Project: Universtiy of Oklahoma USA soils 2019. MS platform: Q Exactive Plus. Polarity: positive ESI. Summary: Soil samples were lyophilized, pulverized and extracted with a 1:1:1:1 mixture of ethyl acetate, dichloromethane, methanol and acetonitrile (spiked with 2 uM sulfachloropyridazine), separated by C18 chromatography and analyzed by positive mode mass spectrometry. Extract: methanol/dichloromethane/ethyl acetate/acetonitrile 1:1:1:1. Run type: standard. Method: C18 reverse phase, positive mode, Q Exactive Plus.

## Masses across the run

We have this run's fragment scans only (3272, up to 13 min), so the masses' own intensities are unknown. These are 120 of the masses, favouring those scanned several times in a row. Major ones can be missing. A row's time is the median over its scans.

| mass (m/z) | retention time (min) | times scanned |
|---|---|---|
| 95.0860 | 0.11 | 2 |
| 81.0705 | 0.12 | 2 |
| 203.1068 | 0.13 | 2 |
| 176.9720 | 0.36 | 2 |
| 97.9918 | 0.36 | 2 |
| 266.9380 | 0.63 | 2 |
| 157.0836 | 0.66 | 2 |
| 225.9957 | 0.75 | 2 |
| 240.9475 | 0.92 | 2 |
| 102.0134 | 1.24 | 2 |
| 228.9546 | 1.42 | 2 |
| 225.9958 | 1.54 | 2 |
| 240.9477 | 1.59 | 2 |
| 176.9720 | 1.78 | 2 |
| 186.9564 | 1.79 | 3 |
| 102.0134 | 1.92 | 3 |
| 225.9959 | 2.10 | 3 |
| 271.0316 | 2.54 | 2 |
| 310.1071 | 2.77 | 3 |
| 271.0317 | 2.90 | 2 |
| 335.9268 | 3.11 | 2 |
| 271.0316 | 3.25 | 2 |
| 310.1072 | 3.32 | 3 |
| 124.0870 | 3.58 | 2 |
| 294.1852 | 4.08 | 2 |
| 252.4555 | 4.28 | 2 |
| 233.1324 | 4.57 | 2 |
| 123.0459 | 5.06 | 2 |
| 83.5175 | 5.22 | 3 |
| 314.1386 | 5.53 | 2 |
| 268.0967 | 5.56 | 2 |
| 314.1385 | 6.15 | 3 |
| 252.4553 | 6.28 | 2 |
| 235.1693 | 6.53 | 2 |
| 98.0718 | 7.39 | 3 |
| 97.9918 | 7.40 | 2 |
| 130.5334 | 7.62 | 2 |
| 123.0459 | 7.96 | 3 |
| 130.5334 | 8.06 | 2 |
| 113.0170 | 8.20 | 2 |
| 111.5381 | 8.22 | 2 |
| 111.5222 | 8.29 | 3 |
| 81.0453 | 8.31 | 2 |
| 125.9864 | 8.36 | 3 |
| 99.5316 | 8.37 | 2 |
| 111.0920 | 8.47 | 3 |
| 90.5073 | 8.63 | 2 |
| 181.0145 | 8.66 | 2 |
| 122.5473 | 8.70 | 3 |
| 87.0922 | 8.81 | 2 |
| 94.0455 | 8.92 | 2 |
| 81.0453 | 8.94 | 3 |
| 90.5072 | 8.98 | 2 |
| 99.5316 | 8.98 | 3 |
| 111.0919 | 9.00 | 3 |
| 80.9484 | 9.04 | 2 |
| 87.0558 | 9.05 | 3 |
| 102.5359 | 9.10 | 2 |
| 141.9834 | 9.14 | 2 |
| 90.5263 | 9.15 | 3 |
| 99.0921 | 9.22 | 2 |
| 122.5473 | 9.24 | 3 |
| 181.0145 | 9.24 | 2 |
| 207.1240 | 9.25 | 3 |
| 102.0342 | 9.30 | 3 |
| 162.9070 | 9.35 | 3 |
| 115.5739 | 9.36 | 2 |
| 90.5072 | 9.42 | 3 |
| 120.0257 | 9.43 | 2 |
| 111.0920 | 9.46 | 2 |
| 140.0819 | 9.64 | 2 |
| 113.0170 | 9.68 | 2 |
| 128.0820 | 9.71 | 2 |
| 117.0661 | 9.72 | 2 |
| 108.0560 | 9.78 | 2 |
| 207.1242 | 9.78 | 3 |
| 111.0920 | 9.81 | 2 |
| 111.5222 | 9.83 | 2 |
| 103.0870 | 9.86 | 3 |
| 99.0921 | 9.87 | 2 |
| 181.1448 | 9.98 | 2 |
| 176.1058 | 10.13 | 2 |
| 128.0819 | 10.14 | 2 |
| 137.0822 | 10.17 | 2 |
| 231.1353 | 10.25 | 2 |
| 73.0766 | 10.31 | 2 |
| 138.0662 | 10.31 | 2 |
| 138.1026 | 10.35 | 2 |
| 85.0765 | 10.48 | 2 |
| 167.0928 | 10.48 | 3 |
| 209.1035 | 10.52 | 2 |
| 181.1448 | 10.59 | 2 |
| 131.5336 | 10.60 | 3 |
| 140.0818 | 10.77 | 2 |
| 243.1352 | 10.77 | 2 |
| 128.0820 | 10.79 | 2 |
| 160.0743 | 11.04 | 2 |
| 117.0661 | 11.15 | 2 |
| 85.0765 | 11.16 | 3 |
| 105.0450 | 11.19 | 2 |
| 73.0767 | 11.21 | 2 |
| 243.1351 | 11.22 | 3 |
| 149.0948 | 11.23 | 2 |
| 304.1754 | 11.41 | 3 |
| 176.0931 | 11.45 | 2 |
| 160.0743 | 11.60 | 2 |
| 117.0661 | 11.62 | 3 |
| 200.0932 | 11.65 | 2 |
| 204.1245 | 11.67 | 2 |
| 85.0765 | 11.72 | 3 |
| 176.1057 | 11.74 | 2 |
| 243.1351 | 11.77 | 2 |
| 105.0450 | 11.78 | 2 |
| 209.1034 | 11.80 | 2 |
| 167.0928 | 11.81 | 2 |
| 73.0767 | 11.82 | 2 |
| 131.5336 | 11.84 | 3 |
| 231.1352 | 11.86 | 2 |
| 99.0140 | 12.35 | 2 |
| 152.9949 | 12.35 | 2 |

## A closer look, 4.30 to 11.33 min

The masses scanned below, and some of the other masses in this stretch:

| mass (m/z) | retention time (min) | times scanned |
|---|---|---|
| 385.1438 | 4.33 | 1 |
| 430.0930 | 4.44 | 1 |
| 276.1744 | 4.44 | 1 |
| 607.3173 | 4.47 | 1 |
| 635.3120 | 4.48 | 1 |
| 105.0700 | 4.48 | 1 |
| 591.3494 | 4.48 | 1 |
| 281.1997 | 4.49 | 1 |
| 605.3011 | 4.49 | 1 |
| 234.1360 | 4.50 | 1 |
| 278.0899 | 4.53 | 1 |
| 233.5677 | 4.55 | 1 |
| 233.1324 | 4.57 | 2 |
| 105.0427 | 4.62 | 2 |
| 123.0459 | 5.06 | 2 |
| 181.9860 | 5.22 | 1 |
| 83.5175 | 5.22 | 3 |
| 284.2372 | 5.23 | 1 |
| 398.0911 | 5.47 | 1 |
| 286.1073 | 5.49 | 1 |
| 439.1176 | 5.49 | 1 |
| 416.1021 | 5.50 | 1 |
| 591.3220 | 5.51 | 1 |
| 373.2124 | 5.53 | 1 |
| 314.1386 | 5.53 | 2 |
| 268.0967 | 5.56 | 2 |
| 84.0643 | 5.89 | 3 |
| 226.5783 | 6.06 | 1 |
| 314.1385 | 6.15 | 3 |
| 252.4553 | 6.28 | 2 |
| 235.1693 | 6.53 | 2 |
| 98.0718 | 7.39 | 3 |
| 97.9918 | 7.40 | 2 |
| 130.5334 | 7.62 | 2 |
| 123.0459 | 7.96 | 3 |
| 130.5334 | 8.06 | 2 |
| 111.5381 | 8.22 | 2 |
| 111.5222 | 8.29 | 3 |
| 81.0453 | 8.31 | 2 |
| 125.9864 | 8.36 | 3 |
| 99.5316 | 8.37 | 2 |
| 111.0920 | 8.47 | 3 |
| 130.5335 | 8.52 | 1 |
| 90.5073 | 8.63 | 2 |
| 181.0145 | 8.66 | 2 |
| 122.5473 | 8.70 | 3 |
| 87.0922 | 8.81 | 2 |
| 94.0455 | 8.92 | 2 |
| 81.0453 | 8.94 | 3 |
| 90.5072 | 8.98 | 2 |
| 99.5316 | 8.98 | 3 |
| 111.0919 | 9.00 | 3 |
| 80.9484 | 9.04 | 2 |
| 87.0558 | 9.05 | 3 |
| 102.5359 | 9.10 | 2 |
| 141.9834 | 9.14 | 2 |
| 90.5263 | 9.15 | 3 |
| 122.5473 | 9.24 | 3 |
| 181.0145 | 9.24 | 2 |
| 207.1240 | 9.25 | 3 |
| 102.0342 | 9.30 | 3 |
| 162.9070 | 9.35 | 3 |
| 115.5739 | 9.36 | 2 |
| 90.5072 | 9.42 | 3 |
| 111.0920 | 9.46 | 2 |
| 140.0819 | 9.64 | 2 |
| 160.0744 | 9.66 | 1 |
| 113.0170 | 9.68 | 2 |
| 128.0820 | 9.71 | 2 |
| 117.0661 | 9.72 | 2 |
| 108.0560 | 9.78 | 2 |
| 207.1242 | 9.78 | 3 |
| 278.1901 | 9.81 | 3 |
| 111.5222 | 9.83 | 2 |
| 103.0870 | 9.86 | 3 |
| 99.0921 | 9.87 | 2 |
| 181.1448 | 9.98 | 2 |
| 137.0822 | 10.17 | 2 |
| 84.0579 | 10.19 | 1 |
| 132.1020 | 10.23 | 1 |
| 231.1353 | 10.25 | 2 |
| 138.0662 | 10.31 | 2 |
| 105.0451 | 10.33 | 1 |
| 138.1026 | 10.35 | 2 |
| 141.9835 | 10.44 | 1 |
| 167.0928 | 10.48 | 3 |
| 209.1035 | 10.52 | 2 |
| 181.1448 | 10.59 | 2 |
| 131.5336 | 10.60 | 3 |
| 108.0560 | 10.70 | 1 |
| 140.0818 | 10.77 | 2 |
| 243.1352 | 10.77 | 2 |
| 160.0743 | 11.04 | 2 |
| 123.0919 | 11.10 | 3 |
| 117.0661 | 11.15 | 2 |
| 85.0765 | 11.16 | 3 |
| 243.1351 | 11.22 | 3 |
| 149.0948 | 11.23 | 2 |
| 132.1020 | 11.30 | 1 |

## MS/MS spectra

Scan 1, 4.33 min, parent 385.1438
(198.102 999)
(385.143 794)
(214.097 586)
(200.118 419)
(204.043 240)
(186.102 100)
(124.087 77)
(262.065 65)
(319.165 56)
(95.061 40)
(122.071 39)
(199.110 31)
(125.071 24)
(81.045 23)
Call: Ion C18H21N6O2S+, likely [M+H]+ of C18H20N6O2S; structure open. Class: Benzene and substituted derivatives.
Chance of each structure for C18H20N6O2S [M+H]+:
Cc1cc(C)nc(Nc2ccc(S(=O)(=O)Nc3nc(C)cc(C)n3)cc2)n1 (in silico) (0.23)
none of these (0.77)
Annotated peaks:
95.061 = C5H7N2+
124.087 = C6H10N3+
186.102 = C11H12N3+ (loss of C7H9N3O2S)
200.118 = C12H14N3+ (loss of C6H7N3O2S)
214.097 = C12H12N3O+ (loss of C6H9N3OS)
262.065 = C12H12N3O2S+ (loss of C6H9N3)
385.143 = precursor

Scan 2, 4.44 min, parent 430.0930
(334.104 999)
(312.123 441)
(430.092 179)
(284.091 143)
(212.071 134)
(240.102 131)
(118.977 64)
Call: Best ion formula, uncertain: C19H21NNaO7S+.
Annotated peaks:
118.977 = CH4NaO3S+
212.071 = C13H10NO2+
240.102 = C15H14NO2+ (loss of C4H7NaO5S)
284.091 = C16H14NO4+ (loss of C3H7NaO3S)
312.123 = C18H18NO4+ (loss of CH3NaO3S)
334.104 = C18H17NNaO4+ (loss of CH4O3S)
430.092 = precursor

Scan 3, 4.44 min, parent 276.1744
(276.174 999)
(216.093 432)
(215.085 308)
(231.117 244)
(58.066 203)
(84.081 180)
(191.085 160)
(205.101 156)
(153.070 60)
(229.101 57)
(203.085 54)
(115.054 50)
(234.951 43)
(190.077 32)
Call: [M+H]+ of C20H21N, probably cyclobenzaprine, CN(C)CCC=C1c2ccccc2C=Cc2ccccc21. Class: Dibenzocycloheptenes.
Chance of each structure for C20H21N [M+H]+:
cyclobenzaprine, CN(C)CCC=C1c2ccccc2C=Cc2ccccc21 (0.76)
none of these (0.24)
Annotated peaks:
58.066 = C3H8N+ dimethyliminium
84.081 = C5H10N+ (loss of C15H12)
115.054 = C9H7+ (loss of C11H15N)
153.070 = C12H9+ (loss of C8H13N)
191.085 = C15H11+ (loss of C5H11N)
203.085 = C16H11+ (*C=C1c2ccccc2C=Cc2ccccc21)
205.101 = C16H13+ (*C=C1c2ccccc2C=Cc2ccccc21)
216.093 = C17H12+•
231.117 = C18H15+ (loss of C2H7N)
276.174 = precursor

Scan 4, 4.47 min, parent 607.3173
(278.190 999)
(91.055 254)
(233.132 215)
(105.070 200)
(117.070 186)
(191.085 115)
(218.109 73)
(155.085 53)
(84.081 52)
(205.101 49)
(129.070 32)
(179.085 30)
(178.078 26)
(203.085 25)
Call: By mass alone: 155.085 C12H11+, 117.070 C9H9+, 105.070 C8H9+, 91.055 C7H7+, 84.081 C5H10N+. Commonly read as 91.055 (benzyl or tropylium), though other structures fit.

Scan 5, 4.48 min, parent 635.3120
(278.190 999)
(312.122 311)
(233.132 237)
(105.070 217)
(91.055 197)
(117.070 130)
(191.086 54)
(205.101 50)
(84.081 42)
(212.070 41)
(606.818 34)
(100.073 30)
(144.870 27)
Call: By mass alone: 117.070 C9H9+, 105.070 C8H9+, 91.055 C7H7+. Commonly read as 91.055 (benzyl or tropylium), though other structures fit.

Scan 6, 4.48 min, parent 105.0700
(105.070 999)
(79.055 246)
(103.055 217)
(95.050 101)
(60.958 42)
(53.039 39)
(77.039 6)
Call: Ion formula C8H9+; adduct and structure open.

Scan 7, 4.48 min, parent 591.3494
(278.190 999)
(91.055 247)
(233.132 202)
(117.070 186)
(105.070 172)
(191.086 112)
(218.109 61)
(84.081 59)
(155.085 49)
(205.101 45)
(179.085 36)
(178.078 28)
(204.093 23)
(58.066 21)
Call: By mass alone: 117.070 C9H9+, 105.070 C8H9+, 91.055 C7H7+, 84.081 C5H10N+. Commonly read as 91.055 (benzyl or tropylium), though other structures fit. Formula candidates: C28H51N2O11+ 0.16.

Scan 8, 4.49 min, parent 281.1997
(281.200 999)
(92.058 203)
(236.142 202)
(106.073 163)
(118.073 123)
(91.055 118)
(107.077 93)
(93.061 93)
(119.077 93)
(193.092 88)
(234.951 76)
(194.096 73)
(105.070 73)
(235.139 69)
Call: Mass differences fit C2H7N to 236.142. By mass alone: 105.070 C8H9+, 91.055 C7H7+. Commonly read as 91.055 (benzyl or tropylium), though other structures fit.

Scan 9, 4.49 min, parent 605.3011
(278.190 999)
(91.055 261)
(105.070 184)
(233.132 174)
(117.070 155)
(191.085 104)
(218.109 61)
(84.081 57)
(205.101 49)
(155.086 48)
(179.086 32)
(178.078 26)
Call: By mass alone: 117.070 C9H9+, 105.070 C8H9+, 91.055 C7H7+, 84.081 C5H10N+. Commonly read as 91.055 (benzyl or tropylium), though other structures fit. Formula candidates: C38H41N2O5+ 0.25.

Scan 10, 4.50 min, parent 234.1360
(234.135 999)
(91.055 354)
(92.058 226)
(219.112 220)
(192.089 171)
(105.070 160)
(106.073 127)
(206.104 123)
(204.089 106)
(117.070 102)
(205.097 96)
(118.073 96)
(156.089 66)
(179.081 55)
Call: Ion formula C18H17+; adduct and structure open. What was isolated is the M+1 isotope of that ion.

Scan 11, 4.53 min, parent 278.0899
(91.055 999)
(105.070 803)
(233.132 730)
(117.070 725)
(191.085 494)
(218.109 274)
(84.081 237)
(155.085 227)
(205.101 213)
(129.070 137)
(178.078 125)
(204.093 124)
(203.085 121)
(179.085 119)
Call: By mass alone: 155.085 C12H11+, 129.070 C10H9+, 117.070 C9H9+, 105.070 C8H9+, 91.055 C7H7+, 84.081 C5H10N+. Commonly read as 91.055 (benzyl or tropylium), 84.081 (lysine or pipecolate immonium), though other structures fit.

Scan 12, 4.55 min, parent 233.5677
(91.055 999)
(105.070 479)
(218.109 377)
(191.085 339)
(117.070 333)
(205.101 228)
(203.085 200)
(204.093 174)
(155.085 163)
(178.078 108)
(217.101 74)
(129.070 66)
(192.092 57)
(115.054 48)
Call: No annotation.

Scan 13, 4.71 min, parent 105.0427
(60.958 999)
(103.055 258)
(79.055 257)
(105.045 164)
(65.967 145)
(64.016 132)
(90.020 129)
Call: Unknown.

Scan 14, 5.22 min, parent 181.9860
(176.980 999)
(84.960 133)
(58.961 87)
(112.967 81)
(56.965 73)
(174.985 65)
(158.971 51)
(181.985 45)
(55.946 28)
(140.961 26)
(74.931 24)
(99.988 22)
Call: Reads as inorganic or metal-containing ion.

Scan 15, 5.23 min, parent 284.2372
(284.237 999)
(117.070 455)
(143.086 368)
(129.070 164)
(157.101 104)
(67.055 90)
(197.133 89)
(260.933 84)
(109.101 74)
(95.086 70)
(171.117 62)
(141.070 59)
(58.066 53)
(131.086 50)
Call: Ion C20H30N+, likely [M+H]+ of C20H29N; structure open.
Chance of each structure for C20H29N [M+H]+:
CN(C)CCC=C1c2ccccc2CCC2CCCCC12 (0.28)
none of these (0.72)
Annotated peaks:
58.066 = C3H8N+
67.055 = C5H7+
95.086 = C7H11+ (loss of C13H19N)
109.101 = C8H13+ (loss of C12H17N)
117.070 = C9H9+ (loss of C11H21N)
129.070 = C10H9+ (loss of C10H21N)
131.086 = C10H11+ (loss of C10H19N)
141.070 = C11H9+ (loss of C9H21N)
143.086 = C11H11+ (loss of C9H19N)
157.101 = C12H13+ (loss of C8H17N)
171.117 = C13H15+ (loss of C7H15N)
197.133 = C15H17+ (loss of C5H13N)
284.237 = precursor

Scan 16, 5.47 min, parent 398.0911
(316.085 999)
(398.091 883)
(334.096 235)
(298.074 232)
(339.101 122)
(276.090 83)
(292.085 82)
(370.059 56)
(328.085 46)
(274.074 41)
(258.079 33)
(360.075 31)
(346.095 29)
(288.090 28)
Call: Formula candidates: C17H20NO8S+ 0.14.

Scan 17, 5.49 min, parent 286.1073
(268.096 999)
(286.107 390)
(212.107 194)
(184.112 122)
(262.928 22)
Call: [M+H]+ of C16H15NO4, probably Coumarin 343, O=C(O)c1cc2cc3c4c(c2oc1=O)CCCN4CCC3. Class: Coumarins and derivatives.
Chance of each structure for C16H15NO4 [M+H]+:
Coumarin 343, O=C(O)c1cc2cc3c4c(c2oc1=O)CCCN4CCC3 (0.81)
none of these (0.19)
Annotated peaks:
184.112 = C13H14N+ (loss of C3H2O4)
212.107 = C14H14NO+ (loss of C2H2O3)
268.096 = C16H14NO3+ (loss of H2O)
286.107 = precursor

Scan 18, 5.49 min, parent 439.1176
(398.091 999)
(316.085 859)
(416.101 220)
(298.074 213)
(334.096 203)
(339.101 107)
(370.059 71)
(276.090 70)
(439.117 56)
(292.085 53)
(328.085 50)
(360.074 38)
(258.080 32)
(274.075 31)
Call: Formula candidates: C19H23N2O8S+ 0.22.

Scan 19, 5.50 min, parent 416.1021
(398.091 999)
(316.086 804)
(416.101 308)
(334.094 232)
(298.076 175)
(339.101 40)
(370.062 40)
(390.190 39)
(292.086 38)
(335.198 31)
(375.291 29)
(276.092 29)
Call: Formula candidates: C17H24NO7P2+ 0.51. Top candidate: [M+H]+ of C17H23NO7P2. If C17H24NO7P2+: fragment formulas: 398.091 C17H22NO6P2+, 370.062 C15H18NO6P2+, 316.086 C13H20NO4P2+, 298.076 C13H18NO3P2+.

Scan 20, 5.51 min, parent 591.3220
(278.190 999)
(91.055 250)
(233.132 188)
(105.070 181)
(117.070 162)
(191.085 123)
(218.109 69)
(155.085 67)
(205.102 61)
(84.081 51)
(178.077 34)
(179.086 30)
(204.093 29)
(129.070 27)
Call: Best ion formula, uncertain: C38H43N2O4+.
Annotated peaks:
84.081 = C5H10N+
91.055 = C7H7+
105.070 = C8H9+
117.070 = C9H9+
155.085 = C12H11+
191.085 = C15H11+
205.102 = C16H13+
233.132 = C18H17+
278.190 = C20H24N+

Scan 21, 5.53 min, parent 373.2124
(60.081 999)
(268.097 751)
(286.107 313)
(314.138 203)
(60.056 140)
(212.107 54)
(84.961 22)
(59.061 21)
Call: Mass differences fit C3H9N to 314.138. Formula candidates: C21H29N2O4+ 0.52. Top candidate: [M+H]+ of C21H28N2O4. If C21H29N2O4+: assigned product ions: 314.138 C18H20NO4+, 286.107 C16H16NO4+, 212.107 C14H14NO+, 60.081 C3H10N+.

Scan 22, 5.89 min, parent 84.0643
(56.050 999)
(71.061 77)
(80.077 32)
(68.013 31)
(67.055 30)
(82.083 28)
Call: No confident match or formula.

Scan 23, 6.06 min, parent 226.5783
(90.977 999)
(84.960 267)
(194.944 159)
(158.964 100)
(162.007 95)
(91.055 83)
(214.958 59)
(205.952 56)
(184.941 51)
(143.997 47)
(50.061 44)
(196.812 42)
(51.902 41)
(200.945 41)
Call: Reads as inorganic or metal-containing ion.

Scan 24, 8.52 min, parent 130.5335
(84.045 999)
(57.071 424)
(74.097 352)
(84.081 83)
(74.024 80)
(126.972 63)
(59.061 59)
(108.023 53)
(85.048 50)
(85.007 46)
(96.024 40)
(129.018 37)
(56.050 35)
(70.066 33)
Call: Unknown.

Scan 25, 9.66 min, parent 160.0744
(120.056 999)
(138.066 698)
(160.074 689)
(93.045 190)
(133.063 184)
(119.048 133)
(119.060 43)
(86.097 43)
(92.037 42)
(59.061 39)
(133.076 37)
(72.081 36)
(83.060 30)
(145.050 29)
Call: Mass differences fit HCN to 133.063. By mass alone: 120.056 C6H6N3+, 93.045 C5H5N2+.

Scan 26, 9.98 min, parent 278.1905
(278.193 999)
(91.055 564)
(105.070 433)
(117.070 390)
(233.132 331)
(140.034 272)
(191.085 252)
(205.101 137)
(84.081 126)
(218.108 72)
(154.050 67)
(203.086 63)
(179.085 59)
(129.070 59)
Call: Mass differences fit C2H7N to 233.132. Formula candidates: C20H24N+ 0.96. Top candidate: [M+H]+ of C20H23N. If C20H24N+: fragment formulas: 233.132 C18H17+, 205.101 C16H13+, 191.085 C15H11+, 179.085 C14H11+, 129.070 C10H9+, 117.070 C9H9+, 105.070 C8H9+, 91.055 C7H7+, 84.081 C5H10N+.

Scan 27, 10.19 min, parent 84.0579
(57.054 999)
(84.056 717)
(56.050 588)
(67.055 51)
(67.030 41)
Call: By mass alone: 67.055 C5H7+, 56.050 C3H6N+.

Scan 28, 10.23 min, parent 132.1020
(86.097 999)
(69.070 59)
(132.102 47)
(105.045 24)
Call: Tentatively Isoleucine, CCC(C)C(N)C(=O)O or a related isomer (C6H13NO2, [M+H]+). Class: Carboxylic acids and derivatives.
Annotated peaks:
69.070 = C5H9+ (loss of CH5NO2)
86.097 = C5H12N+ (loss of CH2O2)
132.102 = precursor

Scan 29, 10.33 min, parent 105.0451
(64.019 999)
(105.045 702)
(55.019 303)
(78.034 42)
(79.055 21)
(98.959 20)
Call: Best ion formula, uncertain: C6H5N2+. This scan alone may not settle the call.
Annotated peaks:
64.019 = C4H2N+ (loss of C2H3N)
78.034 = C5H4N+ (loss of HCN)
105.045 = precursor

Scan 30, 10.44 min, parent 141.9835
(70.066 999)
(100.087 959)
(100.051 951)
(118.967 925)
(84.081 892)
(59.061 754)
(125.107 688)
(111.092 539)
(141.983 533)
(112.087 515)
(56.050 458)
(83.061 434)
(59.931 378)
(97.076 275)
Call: Unknown.

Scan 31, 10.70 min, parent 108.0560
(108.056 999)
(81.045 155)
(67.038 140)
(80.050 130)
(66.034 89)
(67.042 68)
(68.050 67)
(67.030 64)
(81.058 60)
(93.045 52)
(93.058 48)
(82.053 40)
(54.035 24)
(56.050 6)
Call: Ion formula C5H6N3+; adduct and structure open.

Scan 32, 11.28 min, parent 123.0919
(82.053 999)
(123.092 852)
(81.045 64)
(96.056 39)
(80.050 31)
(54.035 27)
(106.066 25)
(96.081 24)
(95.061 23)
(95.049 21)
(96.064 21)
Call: Ion C7H11N2+, likely [M+H]+ of C7H10N2; structure open.
Chance of each structure for C7H10N2 [M+H]+:
N-prop-2-enyl-1H-pyrrol-2-amine, C=CCNc1ccc[nH]1 (0.13)
N-prop-2-enyl-1H-pyrrol-3-amine, C=CCNc1cc[nH]c1 (0.11)
N-prop-2-enylpyrrol-1-amine, C=CCNn1cccc1 (0.04)
none of these (0.72)
Annotated peaks:
81.045 = C4H5N2+ (loss of C3H6)
123.092 = precursor

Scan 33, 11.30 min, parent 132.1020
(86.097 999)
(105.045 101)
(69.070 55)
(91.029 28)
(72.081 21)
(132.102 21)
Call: Tentatively Isoleucine, CCC(C)C(N)C(=O)O or a related isomer (C6H13NO2, [M+H]+). Class: Carboxylic acids and derivatives.
Annotated peaks:
69.070 = C5H9+ (loss of CH5NO2)
86.097 = C5H12N+ (loss of CH2O2)
132.102 = precursor

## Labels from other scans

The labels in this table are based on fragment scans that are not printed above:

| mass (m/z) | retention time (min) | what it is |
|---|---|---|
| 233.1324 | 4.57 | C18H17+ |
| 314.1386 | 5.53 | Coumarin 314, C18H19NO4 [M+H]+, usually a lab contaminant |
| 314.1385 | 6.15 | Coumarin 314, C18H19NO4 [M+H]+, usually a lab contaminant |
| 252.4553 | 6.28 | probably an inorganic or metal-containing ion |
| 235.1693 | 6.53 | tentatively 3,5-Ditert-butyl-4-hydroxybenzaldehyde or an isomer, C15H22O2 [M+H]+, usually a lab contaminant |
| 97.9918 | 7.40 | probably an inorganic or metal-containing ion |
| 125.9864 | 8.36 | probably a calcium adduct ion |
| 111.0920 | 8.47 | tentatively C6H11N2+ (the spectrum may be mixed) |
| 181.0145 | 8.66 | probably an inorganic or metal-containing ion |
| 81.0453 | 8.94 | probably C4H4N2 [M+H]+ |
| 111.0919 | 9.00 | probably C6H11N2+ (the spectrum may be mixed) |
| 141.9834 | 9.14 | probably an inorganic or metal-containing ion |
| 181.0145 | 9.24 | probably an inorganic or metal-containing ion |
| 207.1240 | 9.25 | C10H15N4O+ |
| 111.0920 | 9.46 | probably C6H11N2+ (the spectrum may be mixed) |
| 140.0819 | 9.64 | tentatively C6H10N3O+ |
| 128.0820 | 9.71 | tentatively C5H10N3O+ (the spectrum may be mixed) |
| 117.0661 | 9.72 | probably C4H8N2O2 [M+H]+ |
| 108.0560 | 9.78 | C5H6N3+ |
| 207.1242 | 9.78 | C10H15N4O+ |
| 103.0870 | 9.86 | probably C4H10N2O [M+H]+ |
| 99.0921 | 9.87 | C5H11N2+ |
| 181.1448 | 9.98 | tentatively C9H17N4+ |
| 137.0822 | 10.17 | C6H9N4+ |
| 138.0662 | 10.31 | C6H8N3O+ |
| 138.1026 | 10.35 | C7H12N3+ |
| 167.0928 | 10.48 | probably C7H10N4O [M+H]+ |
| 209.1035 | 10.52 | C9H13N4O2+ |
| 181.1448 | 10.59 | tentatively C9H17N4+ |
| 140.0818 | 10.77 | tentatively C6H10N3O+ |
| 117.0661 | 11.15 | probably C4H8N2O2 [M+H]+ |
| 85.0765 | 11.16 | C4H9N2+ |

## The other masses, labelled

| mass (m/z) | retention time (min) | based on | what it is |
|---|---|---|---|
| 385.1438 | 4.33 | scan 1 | probably C18H20N6O2S [M+H]+ |
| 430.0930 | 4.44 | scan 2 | tentatively C19H21NNaO7S+ |
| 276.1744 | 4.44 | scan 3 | likely cyclobenzaprine, C20H21N [M+H]+ |
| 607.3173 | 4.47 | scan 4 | no label |
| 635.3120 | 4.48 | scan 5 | no label |
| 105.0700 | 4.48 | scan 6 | probably C8H9+ |
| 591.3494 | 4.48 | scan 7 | no label |
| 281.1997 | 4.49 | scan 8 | no label |
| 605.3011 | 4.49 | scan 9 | no label |
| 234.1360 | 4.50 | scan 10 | perhaps an isotope peak of C18H17+ |
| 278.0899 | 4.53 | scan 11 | no label |
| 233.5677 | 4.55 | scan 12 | no label |
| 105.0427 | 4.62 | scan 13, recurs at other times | no label (perhaps background, or a peak's tail) |
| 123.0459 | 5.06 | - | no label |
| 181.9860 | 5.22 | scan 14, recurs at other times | probably an inorganic or metal-containing ion (perhaps background, or a peak's tail) |
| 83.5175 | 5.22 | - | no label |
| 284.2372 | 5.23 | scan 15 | probably C20H29N [M+H]+ |
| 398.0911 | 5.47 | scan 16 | no label |
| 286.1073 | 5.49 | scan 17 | likely Coumarin 343, C16H15NO4 [M+H]+, usually a lab contaminant |
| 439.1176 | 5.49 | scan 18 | no label |
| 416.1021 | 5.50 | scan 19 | no label |
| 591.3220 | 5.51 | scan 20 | tentatively C38H43N2O4+ |
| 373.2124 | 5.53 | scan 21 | no label |
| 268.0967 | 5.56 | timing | probably [M+H-H2O]+ of the molecule that gives 286.1073 (likely Coumarin 343), usually a lab contaminant |
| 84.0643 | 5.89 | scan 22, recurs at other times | no label (perhaps background, or a peak's tail) |
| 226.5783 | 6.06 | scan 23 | probably an inorganic or metal-containing ion |
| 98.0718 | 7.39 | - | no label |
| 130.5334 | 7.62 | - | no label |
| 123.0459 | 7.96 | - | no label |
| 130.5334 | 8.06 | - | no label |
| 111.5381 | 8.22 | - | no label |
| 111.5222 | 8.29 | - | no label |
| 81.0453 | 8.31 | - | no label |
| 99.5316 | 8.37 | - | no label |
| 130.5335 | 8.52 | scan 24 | no label |
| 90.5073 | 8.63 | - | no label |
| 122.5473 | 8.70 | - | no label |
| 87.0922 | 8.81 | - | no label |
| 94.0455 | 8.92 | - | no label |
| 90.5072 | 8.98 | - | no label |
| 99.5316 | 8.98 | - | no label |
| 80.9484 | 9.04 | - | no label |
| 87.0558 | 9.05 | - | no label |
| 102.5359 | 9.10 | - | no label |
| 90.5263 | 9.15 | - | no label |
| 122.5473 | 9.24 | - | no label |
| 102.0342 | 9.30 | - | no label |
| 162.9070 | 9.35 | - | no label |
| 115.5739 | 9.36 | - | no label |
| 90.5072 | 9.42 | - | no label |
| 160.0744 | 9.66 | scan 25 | no label |
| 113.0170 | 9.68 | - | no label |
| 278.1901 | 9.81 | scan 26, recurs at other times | no label (perhaps background, or a peak's tail) |
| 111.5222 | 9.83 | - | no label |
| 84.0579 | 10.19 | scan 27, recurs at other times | no label (perhaps background, or a peak's tail) |
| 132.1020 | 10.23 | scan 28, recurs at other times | tentatively Isoleucine or an isomer, C6H13NO2 [M+H]+ (perhaps background, or a peak's tail) |
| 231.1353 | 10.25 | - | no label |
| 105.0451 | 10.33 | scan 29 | tentatively C6H5N2+ |
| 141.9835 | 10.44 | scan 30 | no label |
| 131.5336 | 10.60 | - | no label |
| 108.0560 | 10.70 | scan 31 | probably C5H6N3+ |
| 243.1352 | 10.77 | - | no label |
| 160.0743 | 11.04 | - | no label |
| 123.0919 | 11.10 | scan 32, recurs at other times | probably C7H10N2 [M+H]+ (perhaps background, or a peak's tail) |
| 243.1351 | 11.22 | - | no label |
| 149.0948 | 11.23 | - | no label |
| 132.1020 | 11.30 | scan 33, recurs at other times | tentatively Isoleucine or an isomer, C6H13NO2 [M+H]+ (perhaps background, or a peak's tail) |

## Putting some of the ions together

- At 5.49 min, 2 masses probably come from one molecule, likely Coumarin 343 (C16H15NO4), usually a lab contaminant: 286.1073 [M+H]+ and 268.0967 [M+H-H2O]+.